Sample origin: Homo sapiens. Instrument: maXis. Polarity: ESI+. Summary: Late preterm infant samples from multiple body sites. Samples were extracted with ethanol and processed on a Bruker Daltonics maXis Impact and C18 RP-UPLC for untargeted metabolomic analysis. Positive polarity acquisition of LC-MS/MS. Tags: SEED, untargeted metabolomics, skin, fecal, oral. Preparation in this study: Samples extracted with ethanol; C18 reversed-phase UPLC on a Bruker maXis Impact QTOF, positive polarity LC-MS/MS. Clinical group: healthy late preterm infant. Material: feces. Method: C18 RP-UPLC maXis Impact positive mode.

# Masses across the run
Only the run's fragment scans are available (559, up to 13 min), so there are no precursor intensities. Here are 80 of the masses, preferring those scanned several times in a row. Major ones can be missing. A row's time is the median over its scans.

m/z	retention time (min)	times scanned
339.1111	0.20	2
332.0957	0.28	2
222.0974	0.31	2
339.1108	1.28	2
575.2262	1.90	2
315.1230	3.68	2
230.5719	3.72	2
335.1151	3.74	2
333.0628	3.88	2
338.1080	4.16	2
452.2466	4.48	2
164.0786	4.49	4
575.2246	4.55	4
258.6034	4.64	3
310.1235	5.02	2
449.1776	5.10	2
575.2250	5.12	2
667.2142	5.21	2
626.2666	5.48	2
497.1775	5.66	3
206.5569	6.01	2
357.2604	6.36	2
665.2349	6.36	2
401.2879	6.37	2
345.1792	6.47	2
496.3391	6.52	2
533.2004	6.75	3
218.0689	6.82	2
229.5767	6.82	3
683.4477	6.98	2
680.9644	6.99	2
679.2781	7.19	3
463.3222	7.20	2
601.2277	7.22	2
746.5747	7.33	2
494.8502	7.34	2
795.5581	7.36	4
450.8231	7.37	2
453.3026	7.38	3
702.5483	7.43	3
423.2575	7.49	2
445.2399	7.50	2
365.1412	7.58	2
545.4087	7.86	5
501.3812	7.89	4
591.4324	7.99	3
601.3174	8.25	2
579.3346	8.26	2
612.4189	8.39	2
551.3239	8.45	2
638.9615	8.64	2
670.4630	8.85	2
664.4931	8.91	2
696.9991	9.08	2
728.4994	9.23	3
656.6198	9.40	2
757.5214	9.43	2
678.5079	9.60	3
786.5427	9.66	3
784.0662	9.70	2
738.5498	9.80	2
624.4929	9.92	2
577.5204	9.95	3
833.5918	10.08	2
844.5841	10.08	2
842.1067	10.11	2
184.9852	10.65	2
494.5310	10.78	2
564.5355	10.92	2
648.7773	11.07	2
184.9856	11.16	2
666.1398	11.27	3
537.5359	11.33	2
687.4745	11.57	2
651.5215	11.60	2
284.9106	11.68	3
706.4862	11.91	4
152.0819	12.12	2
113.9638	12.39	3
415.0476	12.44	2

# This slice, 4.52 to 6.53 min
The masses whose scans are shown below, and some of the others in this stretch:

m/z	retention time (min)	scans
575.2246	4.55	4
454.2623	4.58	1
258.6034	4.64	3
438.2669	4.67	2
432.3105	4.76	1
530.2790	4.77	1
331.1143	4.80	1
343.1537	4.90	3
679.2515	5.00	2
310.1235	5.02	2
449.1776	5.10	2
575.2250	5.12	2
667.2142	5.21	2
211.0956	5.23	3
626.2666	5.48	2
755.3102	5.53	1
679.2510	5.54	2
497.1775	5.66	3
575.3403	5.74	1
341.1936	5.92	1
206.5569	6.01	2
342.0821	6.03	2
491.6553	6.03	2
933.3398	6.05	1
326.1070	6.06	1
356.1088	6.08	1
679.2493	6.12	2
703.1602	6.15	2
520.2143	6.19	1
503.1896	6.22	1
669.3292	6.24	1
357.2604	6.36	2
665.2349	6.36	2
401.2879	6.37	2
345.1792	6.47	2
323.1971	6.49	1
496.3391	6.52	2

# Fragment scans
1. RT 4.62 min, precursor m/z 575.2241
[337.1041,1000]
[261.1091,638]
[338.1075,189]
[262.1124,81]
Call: Ion formula probably C31H36NaO9+. (p = 0.60).
Assigned peaks: 261.1091 C13H18NaO4+

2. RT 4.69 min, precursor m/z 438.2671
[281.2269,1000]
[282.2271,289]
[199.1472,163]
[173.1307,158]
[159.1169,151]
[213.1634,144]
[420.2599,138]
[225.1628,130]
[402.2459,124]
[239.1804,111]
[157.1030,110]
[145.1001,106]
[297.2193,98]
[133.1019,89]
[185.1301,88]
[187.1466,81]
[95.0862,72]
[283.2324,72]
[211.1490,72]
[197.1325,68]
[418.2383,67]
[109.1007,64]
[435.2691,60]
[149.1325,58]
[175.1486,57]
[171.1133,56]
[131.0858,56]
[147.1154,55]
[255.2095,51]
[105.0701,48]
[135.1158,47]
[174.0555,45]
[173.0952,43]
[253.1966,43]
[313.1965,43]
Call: Ion C24H40NO4S+, likely [M+H]+ of C24H39NO4S; structure open. (p = 0.84). Likely class: Steroids and steroid derivatives.
Assigned peaks: 95.0862 C7H11+; 105.0701 C8H9+; 109.1007 C8H13+; 131.0858 C10H11+; 133.1019 C10H13+; 135.1158 C10H15+; 145.1001 C11H13+; 147.1154 C11H15+; 149.1325 C11H17+; 159.1169 C12H15+; 173.0952 C12H13O+; 173.1307 C13H17+; 174.0555 C10H8NO2+; 175.1486 C13H19+; 187.1466 C14H19+; 197.1325 C15H17+; 199.1472 C15H19+; 211.1490 C16H19+; 213.1634 C16H21+; 225.1628 C17H21+; 255.2095 C19H27+; 282.2271 C17H32NS+; 297.2193 C21H29O+; 313.1965 C21H29S+; 402.2459 C24H36NO2S+ loss of 2 H2O; 420.2599 C24H38NO3S+ loss of H2O

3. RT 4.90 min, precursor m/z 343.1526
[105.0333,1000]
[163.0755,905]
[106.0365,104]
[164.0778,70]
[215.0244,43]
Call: [M+H]+ of C20H22O5; best candidate, uncertain: Di(propylene glycol) dibenzoate, CC(COCC(C)OC(=O)c1ccccc1)OC(=O)c1ccccc1. (p = 0.61). Likely class: Benzene and substituted derivatives.
Assigned peaks: 105.0333 C7H5O+; 163.0755 C10H11O2+
Candidates for C20H22O5 [M+H]+, with the chance of each: 0.61 Di(propylene glycol) dibenzoate, CC(COCC(C)OC(=O)c1ccccc1)OC(=O)c1ccccc1; 0.11 2-(2-benzoyloxypropoxy)propyl benzoate, CC(COC(=O)c1ccccc1)OCC(C)OC(=O)c1ccccc1; 0.10 3-(3-benzoyloxypropoxy)propyl benzoate, O=C(OCCCOCCCOC(=O)c1ccccc1)c1ccccc1; 0.09 2-(1-benzoyloxypropan-2-yloxy)propyl benzoate, CC(COC(=O)c1ccccc1)OC(C)COC(=O)c1ccccc1; 0.09 something else

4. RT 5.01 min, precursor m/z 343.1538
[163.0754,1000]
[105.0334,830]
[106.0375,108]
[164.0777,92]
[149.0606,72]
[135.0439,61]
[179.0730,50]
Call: [M+H]+ of C20H22O5; best candidate, uncertain: Di(propylene glycol) dibenzoate, CC(COCC(C)OC(=O)c1ccccc1)OC(=O)c1ccccc1. (p = 0.60). Likely class: Benzene and substituted derivatives.
Assigned peaks: 105.0334 C7H5O+; 135.0439 C8H7O2+; 149.0606 C9H9O2+; 163.0754 C10H11O2+
Candidates for C20H22O5 [M+H]+, with the chance of each: 0.60 Di(propylene glycol) dibenzoate, CC(COCC(C)OC(=O)c1ccccc1)OC(=O)c1ccccc1; 0.11 2-(2-benzoyloxypropoxy)propyl benzoate, CC(COC(=O)c1ccccc1)OCC(C)OC(=O)c1ccccc1; 0.10 3-(3-benzoyloxypropoxy)propyl benzoate, O=C(OCCCOCCCOC(=O)c1ccccc1)c1ccccc1; 0.09 2-(1-benzoyloxypropan-2-yloxy)propyl benzoate, CC(COC(=O)c1ccccc1)OC(C)COC(=O)c1ccccc1; 0.10 something else

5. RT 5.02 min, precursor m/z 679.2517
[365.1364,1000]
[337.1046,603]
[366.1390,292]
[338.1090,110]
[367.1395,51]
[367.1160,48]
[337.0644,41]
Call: Candidate ion formulas, none certain: C40H39O10+, score 0.14. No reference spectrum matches.

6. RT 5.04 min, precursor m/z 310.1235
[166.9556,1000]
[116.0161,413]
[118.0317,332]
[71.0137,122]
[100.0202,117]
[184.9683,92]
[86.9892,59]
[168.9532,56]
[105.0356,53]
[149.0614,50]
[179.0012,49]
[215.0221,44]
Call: Ion formula probably C12H25NO4PS+. (p = 0.67).
Assigned peaks: 86.9892 C3H3OS+; 100.0202 C4H6NS+; 105.0356 C4H9OS+; 116.0161 C4H6NOS+; 118.0317 C4H8NOS+; 166.9556 C3H4O4PS+
Candidates for C12H24NO4PS [M+H]+, with the chance of each: 0.13 CCCCOP(=O)(OCCCC)SC=CC(=O)NC (in silico); 0.87 something else

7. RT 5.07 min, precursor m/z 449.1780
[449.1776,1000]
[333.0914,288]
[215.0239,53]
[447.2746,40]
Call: Ion formula probably C21H30NaO9+. A better scan would help confirm this. (p = 0.72).
Assigned peaks: 333.0914 C15H18NaO7+; 449.1776 precursor

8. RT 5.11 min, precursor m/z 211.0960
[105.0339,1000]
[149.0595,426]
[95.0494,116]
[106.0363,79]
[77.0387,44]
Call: [M+H]+ of C11H14O4, probably 2-(2-Hydroxyethoxy)ethyl benzoate, O=C(OCCOCCO)c1ccccc1. (p = 0.74). Likely class: Benzene and substituted derivatives.
Assigned peaks: 77.0387 C6H5+ phenyl; 95.0494 C6H7O+; 105.0339 C7H5O+ benzoyl; 149.0595 C9H9O2+ (*CCOC(=O)c1ccccc1)
Candidates for C11H14O4 [M+H]+, with the chance of each: 0.74 2-(2-Hydroxyethoxy)ethyl benzoate, O=C(OCCOCCO)c1ccccc1; 0.26 something else

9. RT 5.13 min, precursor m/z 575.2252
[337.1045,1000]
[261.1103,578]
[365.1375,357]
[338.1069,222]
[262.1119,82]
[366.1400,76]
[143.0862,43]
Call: Ion formula probably C31H36NaO9+. (p = 0.60).
Assigned peaks: 143.0862 C11H11+

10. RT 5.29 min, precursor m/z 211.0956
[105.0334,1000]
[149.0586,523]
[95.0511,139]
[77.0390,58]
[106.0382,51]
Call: Tentatively 2-(2-Hydroxyethoxy)ethyl benzoate, O=C(OCCOCCO)c1ccccc1 or a related isomer (C11H14O4, [M+H]+). (p = 0.52). Likely class: Benzene and substituted derivatives.
Assigned peaks: 77.0390 C6H5+; 95.0511 C6H7O+; 105.0334 C7H5O+; 149.0586 C9H9O2+ loss of C2H6O2
Candidates for C11H14O4 [M+H]+, with the chance of each: 0.44 2-(2-Hydroxyethoxy)ethyl benzoate, O=C(OCCOCCO)c1ccccc1; 0.56 something else

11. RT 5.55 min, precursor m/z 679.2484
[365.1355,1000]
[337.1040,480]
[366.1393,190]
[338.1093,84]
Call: Candidate ion formulas, none certain: C29H43O18+, score 0.17. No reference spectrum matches.

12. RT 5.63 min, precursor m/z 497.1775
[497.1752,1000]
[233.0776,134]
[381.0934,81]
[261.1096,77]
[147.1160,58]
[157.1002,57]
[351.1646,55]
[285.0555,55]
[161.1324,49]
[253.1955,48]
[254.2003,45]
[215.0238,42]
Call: Ion C25H30NaO9+, likely [M+Na]+ of C25H30O9; structure open. (p = 0.87). Likely class: Benzene and substituted derivatives. A better scan would help confirm this.
Assigned peaks: 161.1324 C12H17+; 233.0776 C11H14NaO4+; 285.0555 C10H14NaO8+; 381.0934 C19H18NaO7+; 497.1752 precursor

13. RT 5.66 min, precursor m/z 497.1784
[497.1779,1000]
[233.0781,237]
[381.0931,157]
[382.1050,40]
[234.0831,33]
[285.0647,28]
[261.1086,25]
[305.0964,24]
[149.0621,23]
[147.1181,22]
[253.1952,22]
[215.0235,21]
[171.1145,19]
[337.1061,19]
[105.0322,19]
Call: Ion C25H30NaO9+, likely [M+Na]+ of C25H30O9; structure open. (p = 0.90). Likely class: Benzene and substituted derivatives.
Assigned peaks: 147.1181 C11H15+; 233.0781 C11H14NaO4+; 261.1086 C13H18NaO4+; 305.0964 C14H18NaO6+; 381.0931 C19H18NaO7+; 497.1779 precursor

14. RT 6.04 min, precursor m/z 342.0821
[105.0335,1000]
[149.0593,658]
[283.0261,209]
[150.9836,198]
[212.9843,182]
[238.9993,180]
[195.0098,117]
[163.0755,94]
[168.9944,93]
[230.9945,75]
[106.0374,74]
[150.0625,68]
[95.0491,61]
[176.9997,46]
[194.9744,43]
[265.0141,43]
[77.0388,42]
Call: Likely calcium adduct ion: CaC17H19N2OCl+. (p = 0.55)

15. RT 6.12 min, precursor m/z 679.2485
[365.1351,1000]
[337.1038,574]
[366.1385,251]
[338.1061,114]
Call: Candidate ion formulas, none certain: C29H43O18+, score 0.21. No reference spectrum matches.

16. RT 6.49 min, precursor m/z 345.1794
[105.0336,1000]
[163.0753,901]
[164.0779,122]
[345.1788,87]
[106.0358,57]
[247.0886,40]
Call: Ion C15H31NaO5P+, likely [M+Na]+ of C15H31O5P; structure open. (p = 0.72). Likely class: Organic phosphonic acids and derivatives. A better scan would help confirm this.
Assigned peaks: 105.0336 C7H5O+; 163.0753 C10H11O2+; 345.1788 precursor
Candidates for C15H31O5P [M+Na]+, with the chance of each: 0.33 butyl 3-dibutoxyphosphorylpropanoate, CCCCOC(=O)CCP(=O)(OCCCC)OCCCC; 0.05 butyl 2-dibutoxyphosphorylpropanoate, CCCCOC(=O)C(C)P(=O)(OCCCC)OCCCC; 0.62 something else

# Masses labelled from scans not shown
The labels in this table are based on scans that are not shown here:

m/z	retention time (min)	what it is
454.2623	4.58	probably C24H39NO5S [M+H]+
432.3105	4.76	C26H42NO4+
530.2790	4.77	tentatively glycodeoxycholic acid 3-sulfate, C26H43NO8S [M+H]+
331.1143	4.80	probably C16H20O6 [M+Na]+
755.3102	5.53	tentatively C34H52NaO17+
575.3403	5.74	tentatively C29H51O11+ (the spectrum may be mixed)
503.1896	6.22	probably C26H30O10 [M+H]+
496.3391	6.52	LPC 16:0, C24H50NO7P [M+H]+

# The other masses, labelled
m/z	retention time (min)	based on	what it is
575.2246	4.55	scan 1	tentatively C31H36NaO9+
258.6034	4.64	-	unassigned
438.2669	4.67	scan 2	probably C24H39NO4S [M+H]+
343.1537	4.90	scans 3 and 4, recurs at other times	tentatively Di(propylene glycol) dibenzoate, C20H22O5 [M+H]+, usually a lab contaminant (perhaps background, or a peak's tail)
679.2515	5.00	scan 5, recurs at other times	unassigned (perhaps background, or a peak's tail)
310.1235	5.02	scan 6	tentatively C12H25NO4PS+
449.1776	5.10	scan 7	tentatively C21H30NaO9+
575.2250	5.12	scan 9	tentatively C31H36NaO9+
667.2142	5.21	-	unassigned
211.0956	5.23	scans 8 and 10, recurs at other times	likely 2-(2-Hydroxyethoxy)ethyl benzoate, C11H14O4 [M+H]+, usually a lab contaminant (perhaps background, or a peak's tail)
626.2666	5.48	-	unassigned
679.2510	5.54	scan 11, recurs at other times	unassigned (perhaps background, or a peak's tail)
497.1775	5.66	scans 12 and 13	probably C25H30O9 [M+Na]+
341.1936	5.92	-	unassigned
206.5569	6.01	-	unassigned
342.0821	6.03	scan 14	probably a calcium adduct ion
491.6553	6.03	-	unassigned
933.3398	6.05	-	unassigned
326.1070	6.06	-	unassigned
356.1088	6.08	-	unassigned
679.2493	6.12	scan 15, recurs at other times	unassigned (perhaps background, or a peak's tail)
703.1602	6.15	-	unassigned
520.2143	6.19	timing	probably [M+NH4]+ of the molecule that gives 503.1896 (C26H30O10)
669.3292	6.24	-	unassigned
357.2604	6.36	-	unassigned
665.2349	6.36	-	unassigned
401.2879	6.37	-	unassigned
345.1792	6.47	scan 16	probably C15H31O5P [M+Na]+
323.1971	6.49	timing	probably [M+H]+ of the molecule that gives 345.1792 (C15H31O5P)

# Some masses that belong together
- At 6.22 min, 2 masses probably come from one molecule, C26H30O10: 503.1896 [M+H]+ and 520.2143 [M+NH4]+.
- At 6.47 min, 2 masses probably come from one molecule, C15H31O5P: 345.1792 [M+Na]+ and 323.1971 [M+H]+.